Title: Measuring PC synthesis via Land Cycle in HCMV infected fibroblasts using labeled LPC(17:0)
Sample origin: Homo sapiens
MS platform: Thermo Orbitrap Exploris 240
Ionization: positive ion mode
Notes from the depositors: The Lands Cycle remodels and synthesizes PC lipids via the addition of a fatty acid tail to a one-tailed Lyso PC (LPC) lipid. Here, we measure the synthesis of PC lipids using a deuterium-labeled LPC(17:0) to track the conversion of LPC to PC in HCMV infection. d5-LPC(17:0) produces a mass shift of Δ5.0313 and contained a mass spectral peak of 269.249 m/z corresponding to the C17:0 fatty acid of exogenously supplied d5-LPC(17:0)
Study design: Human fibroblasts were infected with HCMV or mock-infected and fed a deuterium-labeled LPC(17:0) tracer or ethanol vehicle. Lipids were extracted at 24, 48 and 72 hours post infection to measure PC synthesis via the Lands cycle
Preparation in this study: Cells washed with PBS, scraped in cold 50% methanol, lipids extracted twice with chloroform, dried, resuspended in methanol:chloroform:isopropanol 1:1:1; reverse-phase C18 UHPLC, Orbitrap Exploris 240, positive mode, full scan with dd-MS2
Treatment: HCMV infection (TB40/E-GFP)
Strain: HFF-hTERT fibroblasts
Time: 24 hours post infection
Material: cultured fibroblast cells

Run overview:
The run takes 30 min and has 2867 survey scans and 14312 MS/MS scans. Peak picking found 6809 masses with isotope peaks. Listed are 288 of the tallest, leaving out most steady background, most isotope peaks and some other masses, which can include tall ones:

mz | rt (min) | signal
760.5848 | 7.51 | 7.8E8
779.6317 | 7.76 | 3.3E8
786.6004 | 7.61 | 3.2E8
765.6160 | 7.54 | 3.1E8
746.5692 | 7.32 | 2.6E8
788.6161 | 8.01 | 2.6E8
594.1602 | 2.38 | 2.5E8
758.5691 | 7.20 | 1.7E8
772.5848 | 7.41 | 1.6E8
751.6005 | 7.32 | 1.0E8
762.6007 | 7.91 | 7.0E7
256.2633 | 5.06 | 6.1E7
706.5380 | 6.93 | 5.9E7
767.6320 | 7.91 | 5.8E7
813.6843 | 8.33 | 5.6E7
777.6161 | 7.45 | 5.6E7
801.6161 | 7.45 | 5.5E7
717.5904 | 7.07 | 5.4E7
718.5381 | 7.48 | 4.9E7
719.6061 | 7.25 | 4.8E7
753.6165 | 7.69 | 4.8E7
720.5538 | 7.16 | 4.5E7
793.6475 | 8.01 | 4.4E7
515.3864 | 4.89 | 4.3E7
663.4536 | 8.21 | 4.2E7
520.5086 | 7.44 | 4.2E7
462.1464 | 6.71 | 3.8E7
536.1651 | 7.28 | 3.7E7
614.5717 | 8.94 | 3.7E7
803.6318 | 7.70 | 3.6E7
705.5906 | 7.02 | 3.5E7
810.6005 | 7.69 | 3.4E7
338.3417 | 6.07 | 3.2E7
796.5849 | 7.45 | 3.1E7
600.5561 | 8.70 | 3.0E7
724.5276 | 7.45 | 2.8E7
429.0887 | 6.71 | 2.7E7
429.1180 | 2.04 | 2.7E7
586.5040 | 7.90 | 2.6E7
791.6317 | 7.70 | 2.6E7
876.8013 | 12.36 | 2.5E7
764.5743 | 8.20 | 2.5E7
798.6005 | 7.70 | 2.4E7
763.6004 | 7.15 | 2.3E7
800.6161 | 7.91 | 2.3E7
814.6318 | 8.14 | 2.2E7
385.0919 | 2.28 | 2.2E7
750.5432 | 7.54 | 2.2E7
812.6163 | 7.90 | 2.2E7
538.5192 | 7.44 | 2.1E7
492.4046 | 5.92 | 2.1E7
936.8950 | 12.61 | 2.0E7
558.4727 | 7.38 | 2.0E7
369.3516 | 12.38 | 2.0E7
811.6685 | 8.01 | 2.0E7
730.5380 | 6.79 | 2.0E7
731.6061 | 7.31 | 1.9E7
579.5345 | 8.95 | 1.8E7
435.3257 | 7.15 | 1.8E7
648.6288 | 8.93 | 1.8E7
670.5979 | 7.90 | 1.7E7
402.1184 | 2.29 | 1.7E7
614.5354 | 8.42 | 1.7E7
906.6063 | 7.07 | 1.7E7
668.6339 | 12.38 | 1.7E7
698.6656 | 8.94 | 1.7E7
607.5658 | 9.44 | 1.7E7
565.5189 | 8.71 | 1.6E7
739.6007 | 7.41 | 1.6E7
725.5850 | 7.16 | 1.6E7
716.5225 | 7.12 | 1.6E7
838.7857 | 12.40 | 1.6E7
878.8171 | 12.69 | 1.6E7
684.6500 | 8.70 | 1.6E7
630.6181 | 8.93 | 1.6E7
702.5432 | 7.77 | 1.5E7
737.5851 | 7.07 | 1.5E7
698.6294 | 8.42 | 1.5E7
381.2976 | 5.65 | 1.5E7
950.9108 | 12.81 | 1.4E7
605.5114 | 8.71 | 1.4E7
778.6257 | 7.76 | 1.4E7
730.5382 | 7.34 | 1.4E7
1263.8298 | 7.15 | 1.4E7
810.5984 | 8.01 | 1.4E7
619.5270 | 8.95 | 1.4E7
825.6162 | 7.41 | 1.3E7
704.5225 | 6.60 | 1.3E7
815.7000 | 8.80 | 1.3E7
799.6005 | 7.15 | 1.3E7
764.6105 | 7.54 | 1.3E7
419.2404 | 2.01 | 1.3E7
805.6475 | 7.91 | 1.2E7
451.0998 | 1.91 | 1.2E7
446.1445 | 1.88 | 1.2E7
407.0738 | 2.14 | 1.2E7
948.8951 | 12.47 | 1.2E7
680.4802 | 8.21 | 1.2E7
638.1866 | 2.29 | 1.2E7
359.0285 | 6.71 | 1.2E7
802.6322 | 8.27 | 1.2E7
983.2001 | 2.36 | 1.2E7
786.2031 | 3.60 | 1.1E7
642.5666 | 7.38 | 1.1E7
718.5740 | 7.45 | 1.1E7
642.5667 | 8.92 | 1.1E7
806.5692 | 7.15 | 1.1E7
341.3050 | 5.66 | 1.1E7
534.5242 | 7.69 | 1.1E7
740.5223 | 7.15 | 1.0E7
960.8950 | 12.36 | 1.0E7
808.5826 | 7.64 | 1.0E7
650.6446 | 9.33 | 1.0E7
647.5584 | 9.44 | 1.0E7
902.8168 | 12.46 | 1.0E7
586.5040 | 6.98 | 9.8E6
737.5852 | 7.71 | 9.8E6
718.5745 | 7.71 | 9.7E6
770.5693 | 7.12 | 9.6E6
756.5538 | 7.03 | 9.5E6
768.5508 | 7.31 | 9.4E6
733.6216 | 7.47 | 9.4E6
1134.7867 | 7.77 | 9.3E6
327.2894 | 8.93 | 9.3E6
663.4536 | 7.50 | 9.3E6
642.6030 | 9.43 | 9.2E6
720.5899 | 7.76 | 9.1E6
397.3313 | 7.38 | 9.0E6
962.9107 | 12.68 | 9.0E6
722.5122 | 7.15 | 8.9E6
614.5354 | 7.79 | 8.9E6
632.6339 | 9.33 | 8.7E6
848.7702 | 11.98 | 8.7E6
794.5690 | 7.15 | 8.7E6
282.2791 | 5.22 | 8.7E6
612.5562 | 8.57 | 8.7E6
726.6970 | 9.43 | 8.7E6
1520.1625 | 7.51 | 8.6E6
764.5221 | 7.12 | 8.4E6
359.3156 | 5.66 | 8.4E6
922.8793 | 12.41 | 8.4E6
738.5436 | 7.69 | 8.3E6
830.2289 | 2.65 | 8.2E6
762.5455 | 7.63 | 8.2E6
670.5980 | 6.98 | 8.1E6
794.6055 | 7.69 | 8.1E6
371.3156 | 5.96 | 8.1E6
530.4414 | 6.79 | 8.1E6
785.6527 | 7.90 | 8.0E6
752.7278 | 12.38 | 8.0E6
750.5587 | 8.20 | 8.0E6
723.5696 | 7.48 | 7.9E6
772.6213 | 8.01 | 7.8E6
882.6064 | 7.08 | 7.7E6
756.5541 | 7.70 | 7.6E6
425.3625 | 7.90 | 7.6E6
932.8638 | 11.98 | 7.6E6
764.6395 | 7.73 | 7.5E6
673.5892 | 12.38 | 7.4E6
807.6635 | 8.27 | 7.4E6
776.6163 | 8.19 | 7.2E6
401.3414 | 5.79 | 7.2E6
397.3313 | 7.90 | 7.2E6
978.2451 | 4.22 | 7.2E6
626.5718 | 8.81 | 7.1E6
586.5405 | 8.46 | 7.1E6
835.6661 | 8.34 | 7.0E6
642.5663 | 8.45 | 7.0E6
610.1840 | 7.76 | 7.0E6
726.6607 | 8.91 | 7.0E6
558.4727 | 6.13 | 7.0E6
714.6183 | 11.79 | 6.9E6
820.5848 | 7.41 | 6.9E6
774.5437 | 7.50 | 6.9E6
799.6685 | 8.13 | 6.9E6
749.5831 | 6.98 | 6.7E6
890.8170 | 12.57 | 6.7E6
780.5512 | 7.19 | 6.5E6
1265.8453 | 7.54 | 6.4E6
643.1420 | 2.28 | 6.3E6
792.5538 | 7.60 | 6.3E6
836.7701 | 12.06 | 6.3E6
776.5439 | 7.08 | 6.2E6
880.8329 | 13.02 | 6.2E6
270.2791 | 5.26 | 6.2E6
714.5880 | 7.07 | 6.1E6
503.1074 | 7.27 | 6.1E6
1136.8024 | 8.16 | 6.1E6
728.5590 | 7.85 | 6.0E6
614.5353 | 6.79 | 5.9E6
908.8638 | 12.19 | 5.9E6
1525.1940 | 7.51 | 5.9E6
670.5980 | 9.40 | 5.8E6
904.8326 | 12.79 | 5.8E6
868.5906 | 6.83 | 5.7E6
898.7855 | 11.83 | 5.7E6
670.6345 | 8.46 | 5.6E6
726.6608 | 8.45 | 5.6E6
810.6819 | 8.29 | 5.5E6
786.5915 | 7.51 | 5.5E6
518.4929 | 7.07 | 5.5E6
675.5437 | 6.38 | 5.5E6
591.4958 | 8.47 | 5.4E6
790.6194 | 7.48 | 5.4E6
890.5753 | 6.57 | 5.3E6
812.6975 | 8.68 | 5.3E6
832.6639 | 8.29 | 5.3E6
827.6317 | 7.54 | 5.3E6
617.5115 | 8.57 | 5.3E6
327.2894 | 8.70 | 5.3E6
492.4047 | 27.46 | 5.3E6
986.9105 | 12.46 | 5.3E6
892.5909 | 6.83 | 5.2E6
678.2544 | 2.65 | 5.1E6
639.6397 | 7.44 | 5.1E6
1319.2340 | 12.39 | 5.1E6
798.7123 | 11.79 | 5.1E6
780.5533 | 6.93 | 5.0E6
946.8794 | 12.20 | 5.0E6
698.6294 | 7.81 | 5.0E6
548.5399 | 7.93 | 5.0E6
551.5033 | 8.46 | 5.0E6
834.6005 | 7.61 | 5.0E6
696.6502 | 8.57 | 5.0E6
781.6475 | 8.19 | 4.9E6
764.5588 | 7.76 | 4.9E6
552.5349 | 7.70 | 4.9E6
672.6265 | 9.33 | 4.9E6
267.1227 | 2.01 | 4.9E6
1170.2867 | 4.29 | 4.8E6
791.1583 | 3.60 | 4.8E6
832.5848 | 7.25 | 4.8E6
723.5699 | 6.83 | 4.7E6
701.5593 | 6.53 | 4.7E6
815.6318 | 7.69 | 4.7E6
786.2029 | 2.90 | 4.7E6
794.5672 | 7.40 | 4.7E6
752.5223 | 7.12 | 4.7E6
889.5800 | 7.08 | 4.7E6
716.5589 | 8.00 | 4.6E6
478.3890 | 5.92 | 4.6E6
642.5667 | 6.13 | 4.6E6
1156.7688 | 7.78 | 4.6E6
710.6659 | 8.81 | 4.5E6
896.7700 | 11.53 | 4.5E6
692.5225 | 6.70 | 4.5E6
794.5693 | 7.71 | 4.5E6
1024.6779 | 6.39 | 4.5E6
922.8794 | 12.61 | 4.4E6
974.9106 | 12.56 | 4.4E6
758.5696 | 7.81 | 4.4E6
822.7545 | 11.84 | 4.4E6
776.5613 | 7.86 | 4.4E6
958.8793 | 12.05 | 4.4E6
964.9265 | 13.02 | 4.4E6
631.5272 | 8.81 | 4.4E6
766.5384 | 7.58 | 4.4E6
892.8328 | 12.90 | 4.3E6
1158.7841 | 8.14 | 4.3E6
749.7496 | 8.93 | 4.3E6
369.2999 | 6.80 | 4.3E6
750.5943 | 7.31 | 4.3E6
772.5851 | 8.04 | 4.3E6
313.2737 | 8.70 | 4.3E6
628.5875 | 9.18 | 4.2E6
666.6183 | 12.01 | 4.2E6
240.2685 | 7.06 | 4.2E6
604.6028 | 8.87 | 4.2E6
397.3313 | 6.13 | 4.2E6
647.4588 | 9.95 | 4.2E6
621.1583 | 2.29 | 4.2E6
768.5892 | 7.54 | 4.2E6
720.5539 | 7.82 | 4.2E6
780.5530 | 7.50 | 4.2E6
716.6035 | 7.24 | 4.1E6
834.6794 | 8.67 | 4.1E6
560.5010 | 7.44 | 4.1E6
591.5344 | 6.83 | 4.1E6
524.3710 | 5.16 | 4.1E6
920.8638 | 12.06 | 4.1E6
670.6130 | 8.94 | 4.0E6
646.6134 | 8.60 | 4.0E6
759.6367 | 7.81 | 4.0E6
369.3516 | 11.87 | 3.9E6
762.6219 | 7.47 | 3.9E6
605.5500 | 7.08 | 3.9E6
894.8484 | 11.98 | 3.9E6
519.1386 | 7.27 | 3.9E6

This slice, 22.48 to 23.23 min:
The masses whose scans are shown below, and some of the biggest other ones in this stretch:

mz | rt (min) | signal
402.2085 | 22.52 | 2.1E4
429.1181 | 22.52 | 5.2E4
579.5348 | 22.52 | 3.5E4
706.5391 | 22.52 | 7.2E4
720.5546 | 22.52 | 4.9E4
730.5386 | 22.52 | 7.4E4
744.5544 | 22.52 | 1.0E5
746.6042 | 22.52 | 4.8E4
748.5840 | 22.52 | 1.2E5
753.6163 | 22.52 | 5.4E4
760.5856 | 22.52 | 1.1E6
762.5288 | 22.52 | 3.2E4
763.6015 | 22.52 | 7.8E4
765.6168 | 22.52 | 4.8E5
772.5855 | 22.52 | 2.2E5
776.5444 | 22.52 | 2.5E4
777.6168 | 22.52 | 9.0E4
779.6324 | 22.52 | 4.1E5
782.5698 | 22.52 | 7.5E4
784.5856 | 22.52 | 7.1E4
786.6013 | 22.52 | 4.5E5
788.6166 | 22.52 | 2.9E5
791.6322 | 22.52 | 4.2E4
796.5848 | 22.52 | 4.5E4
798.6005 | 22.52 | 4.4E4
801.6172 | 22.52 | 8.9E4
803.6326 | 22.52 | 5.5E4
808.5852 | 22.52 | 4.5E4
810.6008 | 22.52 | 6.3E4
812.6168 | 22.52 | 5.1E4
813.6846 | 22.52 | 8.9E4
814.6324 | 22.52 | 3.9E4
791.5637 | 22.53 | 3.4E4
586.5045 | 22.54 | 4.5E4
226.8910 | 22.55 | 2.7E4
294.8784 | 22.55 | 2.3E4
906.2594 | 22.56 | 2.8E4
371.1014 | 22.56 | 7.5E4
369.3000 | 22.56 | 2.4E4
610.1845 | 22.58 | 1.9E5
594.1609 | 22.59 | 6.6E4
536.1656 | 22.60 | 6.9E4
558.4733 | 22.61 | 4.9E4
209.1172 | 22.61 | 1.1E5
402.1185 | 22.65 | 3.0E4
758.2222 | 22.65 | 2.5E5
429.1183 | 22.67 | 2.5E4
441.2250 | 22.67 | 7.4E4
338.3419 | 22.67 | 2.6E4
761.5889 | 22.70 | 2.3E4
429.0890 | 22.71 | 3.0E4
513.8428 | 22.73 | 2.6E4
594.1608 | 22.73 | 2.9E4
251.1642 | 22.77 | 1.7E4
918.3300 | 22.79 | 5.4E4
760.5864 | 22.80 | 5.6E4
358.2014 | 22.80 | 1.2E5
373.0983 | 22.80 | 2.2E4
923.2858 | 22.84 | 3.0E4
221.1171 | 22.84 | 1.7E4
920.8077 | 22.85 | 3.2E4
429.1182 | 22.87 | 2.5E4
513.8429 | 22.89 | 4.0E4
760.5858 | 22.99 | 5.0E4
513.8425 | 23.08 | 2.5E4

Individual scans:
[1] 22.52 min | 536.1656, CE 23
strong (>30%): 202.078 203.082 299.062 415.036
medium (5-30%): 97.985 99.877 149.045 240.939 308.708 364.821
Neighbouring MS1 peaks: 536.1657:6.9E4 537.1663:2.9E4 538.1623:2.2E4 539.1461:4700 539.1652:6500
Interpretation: Likely siloxane background ion. This scan alone may not settle the call. (p = 0.93)

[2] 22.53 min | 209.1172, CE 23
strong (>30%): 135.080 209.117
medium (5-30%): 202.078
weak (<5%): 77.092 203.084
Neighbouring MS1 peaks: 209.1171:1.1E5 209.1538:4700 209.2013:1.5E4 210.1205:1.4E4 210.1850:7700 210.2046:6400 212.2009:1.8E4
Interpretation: Likely formula C12H16O3 ([M+H]+, ion C12H17O3+). (p = 0.72).
Assigned peaks: 209.117: C12H17O3+ (precursor) | 135.080: C9H11O+

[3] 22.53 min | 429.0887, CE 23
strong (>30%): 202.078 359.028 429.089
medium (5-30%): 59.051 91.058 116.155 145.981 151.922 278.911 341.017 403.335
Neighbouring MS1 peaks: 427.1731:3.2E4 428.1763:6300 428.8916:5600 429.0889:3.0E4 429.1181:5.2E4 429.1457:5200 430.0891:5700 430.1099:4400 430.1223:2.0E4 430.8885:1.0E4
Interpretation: Likely siloxane background ion. (p = 0.95) The spectrum may be mixed.

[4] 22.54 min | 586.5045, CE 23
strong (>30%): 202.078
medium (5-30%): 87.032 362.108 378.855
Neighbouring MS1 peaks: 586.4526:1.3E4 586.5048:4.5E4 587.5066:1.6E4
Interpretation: Composition C34H68NO6+; not identified further. This scan alone may not settle the call.

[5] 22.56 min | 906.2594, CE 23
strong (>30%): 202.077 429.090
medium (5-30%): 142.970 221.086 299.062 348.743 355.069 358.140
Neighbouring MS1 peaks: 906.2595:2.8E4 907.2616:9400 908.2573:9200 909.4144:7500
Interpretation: Likely siloxane background ion. (p = 0.95)

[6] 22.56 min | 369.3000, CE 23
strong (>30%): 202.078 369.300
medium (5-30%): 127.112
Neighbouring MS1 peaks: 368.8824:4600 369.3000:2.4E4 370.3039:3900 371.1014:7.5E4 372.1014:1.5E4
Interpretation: Ion formula probably C22H41O4+. This scan alone may not settle the call.

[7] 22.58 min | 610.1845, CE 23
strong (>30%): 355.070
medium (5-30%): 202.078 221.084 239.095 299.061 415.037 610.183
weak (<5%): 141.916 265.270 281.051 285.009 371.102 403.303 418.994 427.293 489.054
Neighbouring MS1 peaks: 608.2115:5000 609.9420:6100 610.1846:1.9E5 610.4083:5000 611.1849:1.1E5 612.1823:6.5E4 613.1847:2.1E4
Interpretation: Likely siloxane background ion. (p = 0.95)

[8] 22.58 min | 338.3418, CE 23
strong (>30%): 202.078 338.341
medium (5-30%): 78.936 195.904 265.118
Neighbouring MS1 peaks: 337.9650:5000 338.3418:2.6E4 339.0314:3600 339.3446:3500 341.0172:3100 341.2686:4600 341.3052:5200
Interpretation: Composition C22H44NO+; not identified further. This scan alone may not settle the call.

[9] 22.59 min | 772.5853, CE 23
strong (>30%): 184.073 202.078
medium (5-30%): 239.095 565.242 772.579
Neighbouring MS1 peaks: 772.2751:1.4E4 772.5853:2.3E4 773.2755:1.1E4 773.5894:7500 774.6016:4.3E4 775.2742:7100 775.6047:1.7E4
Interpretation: Ion formula probably C43H83NO8P+. The spectrum may be mixed.
Assigned peaks: 772.579: C43H83NO8P+ (precursor) | 184.073: C5H15NO4P+

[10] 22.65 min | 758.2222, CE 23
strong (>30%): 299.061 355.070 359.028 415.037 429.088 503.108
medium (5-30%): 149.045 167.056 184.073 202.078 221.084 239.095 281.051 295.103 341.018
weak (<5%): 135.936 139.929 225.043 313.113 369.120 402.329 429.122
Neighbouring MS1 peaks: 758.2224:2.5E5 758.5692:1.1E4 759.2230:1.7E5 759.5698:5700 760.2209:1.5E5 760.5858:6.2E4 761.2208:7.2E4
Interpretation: No annotation.

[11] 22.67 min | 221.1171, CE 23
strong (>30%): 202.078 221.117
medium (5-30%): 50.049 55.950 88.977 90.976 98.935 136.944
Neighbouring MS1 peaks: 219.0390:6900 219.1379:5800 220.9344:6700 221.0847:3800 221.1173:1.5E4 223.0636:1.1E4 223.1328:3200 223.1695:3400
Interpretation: Ion formula probably C13H17O3+. May be an in-source fragment.

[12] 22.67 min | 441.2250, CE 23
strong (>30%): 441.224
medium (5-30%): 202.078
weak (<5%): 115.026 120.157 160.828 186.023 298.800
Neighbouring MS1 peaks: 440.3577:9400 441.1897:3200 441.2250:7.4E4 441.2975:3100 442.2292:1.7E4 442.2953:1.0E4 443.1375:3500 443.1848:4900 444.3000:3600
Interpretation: Tentative formulas, best first: C19H38O9P+ 0.17.

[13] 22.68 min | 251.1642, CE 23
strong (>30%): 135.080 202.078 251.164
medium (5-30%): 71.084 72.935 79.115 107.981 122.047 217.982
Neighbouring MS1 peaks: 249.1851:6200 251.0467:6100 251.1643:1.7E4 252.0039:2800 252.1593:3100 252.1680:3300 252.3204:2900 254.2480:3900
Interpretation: Composition C15H23O3+; not identified further. This scan alone may not settle the call.

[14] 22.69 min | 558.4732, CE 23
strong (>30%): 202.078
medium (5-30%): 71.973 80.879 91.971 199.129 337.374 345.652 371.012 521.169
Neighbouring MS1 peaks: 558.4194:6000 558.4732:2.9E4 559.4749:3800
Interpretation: Ion formula probably C32H64NO6+. This scan alone may not settle the call. Some main peaks are unassigned, so the spectrum may be mixed.

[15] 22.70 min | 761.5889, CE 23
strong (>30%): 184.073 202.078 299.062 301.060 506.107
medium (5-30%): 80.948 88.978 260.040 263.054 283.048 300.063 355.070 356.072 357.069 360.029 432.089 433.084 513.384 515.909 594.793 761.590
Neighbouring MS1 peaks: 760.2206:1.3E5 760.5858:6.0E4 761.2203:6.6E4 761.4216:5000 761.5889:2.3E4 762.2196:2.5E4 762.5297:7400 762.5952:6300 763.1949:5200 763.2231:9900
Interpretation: Composition C42H83NO8P+; not identified further. What was isolated is the M+1 isotope of that ion. The spectrum may be mixed.

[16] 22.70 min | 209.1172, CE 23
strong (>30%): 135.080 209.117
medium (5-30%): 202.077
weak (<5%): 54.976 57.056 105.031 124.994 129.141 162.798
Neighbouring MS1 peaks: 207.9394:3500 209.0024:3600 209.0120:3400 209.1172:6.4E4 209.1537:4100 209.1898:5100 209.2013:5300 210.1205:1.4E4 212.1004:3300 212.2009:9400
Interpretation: Ion formula probably C12H17O3+. (p = 0.86).
Assigned peaks: 209.117: C12H17O3+ (precursor) | 135.080: C9H11O+

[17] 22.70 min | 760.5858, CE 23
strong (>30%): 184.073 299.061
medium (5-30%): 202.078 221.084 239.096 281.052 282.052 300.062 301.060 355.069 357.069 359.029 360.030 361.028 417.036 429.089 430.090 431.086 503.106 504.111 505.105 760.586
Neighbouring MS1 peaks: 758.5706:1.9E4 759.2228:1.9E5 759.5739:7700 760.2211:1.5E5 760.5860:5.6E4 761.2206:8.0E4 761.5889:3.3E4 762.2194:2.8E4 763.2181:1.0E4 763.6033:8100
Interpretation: Likely formula C42H82NO8P ([M+H]+, ion C42H83NO8P+). The spectrum may be mixed.

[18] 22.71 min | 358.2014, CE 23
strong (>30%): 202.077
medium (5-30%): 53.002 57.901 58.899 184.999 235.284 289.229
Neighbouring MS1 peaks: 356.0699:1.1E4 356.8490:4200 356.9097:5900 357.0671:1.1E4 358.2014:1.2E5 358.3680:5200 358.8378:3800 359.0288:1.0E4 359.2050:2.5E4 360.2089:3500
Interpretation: Ion formula probably C21H28NO4+. This scan alone may not settle the call. Some main peaks are unassigned, so the spectrum may be mixed.

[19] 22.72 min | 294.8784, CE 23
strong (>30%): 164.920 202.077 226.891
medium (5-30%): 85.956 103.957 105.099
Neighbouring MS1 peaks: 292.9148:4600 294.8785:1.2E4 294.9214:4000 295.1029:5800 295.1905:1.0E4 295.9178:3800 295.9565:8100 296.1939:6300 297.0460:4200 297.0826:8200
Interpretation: Likely inorganic or metal-containing ion. (p = 0.65) The spectrum may be mixed.

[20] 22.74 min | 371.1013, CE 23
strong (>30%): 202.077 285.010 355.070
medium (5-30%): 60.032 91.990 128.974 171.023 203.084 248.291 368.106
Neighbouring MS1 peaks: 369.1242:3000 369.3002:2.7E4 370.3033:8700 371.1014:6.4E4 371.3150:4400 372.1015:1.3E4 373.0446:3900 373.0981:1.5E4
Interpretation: Likely siloxane background ion. This scan alone may not settle the call. (p = 0.93)

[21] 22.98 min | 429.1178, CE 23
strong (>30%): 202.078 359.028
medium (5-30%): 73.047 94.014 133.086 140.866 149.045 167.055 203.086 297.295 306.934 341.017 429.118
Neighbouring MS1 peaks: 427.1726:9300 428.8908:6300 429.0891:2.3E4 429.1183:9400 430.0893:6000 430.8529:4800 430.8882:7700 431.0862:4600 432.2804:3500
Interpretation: Likely siloxane background ion. (p = 0.95) The spectrum may be mixed.

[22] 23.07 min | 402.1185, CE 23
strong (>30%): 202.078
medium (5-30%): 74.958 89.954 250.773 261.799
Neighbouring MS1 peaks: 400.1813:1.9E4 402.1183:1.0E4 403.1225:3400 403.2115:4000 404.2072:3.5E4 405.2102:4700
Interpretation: Tentative formulas, best first: C20H20NO8+ 0.24.

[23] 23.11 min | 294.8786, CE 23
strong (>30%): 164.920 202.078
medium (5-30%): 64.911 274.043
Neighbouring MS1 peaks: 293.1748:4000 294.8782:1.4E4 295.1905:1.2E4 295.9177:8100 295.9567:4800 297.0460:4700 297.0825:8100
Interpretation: Likely inorganic or metal-containing ion. This scan alone may not settle the call. (p = 0.78)

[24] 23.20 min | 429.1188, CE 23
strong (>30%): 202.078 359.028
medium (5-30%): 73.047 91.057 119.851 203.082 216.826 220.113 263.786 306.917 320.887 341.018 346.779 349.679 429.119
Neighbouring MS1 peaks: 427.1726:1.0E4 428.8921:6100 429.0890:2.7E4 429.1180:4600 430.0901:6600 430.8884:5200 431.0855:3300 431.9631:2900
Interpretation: Likely siloxane background ion. (p = 0.95) The spectrum may be mixed.

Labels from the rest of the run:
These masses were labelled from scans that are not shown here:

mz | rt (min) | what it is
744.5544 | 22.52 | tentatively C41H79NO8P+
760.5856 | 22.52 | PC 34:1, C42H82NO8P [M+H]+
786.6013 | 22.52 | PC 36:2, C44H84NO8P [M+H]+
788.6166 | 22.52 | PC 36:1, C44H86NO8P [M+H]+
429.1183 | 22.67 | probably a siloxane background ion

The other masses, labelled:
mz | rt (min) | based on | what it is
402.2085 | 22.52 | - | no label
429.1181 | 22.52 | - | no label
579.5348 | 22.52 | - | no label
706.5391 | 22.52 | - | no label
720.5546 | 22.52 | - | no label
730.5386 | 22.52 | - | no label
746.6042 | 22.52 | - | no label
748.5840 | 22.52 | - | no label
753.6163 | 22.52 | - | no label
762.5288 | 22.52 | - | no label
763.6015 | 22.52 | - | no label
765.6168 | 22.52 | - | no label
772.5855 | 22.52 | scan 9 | tentatively C43H83NO8P+ (the spectrum may be mixed)
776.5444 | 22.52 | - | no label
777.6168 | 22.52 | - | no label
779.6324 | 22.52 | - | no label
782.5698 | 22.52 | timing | probably [M+Na]+ of the molecule that gives 760.5856 (PC 34:1)
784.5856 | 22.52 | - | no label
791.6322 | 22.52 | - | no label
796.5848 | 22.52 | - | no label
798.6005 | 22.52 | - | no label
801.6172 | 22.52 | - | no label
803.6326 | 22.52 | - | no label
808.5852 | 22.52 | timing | probably [M+Na]+ of the molecule that gives 786.6013 (PC 36:2)
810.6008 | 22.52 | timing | probably [M+Na]+ of the molecule that gives 788.6166 (PC 36:1)
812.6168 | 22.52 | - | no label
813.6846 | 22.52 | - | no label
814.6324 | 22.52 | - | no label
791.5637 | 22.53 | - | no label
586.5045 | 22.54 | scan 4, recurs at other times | probably C34H68NO6+ (perhaps background, or a peak's tail)
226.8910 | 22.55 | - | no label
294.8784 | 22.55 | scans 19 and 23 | probably an inorganic or metal-containing ion
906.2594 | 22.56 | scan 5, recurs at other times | probably a siloxane background ion (perhaps background, or a peak's tail)
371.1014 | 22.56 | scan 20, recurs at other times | probably a siloxane background ion (perhaps background, or a peak's tail)
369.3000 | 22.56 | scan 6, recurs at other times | tentatively C22H41O4+ (perhaps background, or a peak's tail)
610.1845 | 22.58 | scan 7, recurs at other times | probably a siloxane background ion (perhaps background, or a peak's tail)
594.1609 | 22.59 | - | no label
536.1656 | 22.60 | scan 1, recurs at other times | probably a siloxane background ion (perhaps background, or a peak's tail)
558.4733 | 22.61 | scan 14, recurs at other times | tentatively C32H64NO6+ (the spectrum may be mixed) (perhaps background, or a peak's tail)
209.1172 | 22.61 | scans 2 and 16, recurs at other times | probably C12H16O3 [M+H]+ (perhaps background, or a peak's tail)
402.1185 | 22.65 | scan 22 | no label
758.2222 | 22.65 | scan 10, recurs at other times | no label (perhaps background, or a peak's tail)
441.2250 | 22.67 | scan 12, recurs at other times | no label (perhaps background, or a peak's tail)
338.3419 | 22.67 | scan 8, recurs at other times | probably C22H44NO+ (perhaps background, or a peak's tail)
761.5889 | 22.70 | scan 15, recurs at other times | perhaps an isotope peak of C42H83NO8P+ (perhaps background, or a peak's tail)
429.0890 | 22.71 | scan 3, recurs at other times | probably a siloxane background ion (perhaps background, or a peak's tail)
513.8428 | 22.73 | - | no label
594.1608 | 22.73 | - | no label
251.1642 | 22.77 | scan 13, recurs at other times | probably C15H23O3+ (perhaps background, or a peak's tail)
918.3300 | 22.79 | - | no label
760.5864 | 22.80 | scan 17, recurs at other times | probably C42H82NO8P [M+H]+ (the spectrum may be mixed) (perhaps background, or a peak's tail)
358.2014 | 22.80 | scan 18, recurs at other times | tentatively C21H28NO4+ (the spectrum may be mixed) (perhaps background, or a peak's tail)
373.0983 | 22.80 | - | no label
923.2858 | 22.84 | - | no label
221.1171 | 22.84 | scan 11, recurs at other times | tentatively C13H17O3+ (perhaps background, or a peak's tail)
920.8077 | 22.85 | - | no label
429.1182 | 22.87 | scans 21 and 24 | probably a siloxane background ion
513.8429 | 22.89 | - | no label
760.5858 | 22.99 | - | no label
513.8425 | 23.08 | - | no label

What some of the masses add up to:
- At 22.52 min, 2 masses probably come from one molecule, PC 34:1 (C42H82NO8P): 760.5856 [M+H]+ and 782.5698 [M+Na]+.
- At 22.52 min, 2 masses probably come from one molecule, PC 36:2 (C44H84NO8P): 786.6013 [M+H]+ and 808.5852 [M+Na]+.
- At 22.52 min, 2 masses probably come from one molecule, PC 36:1 (C44H86NO8P): 788.6166 [M+H]+ and 810.6008 [M+Na]+.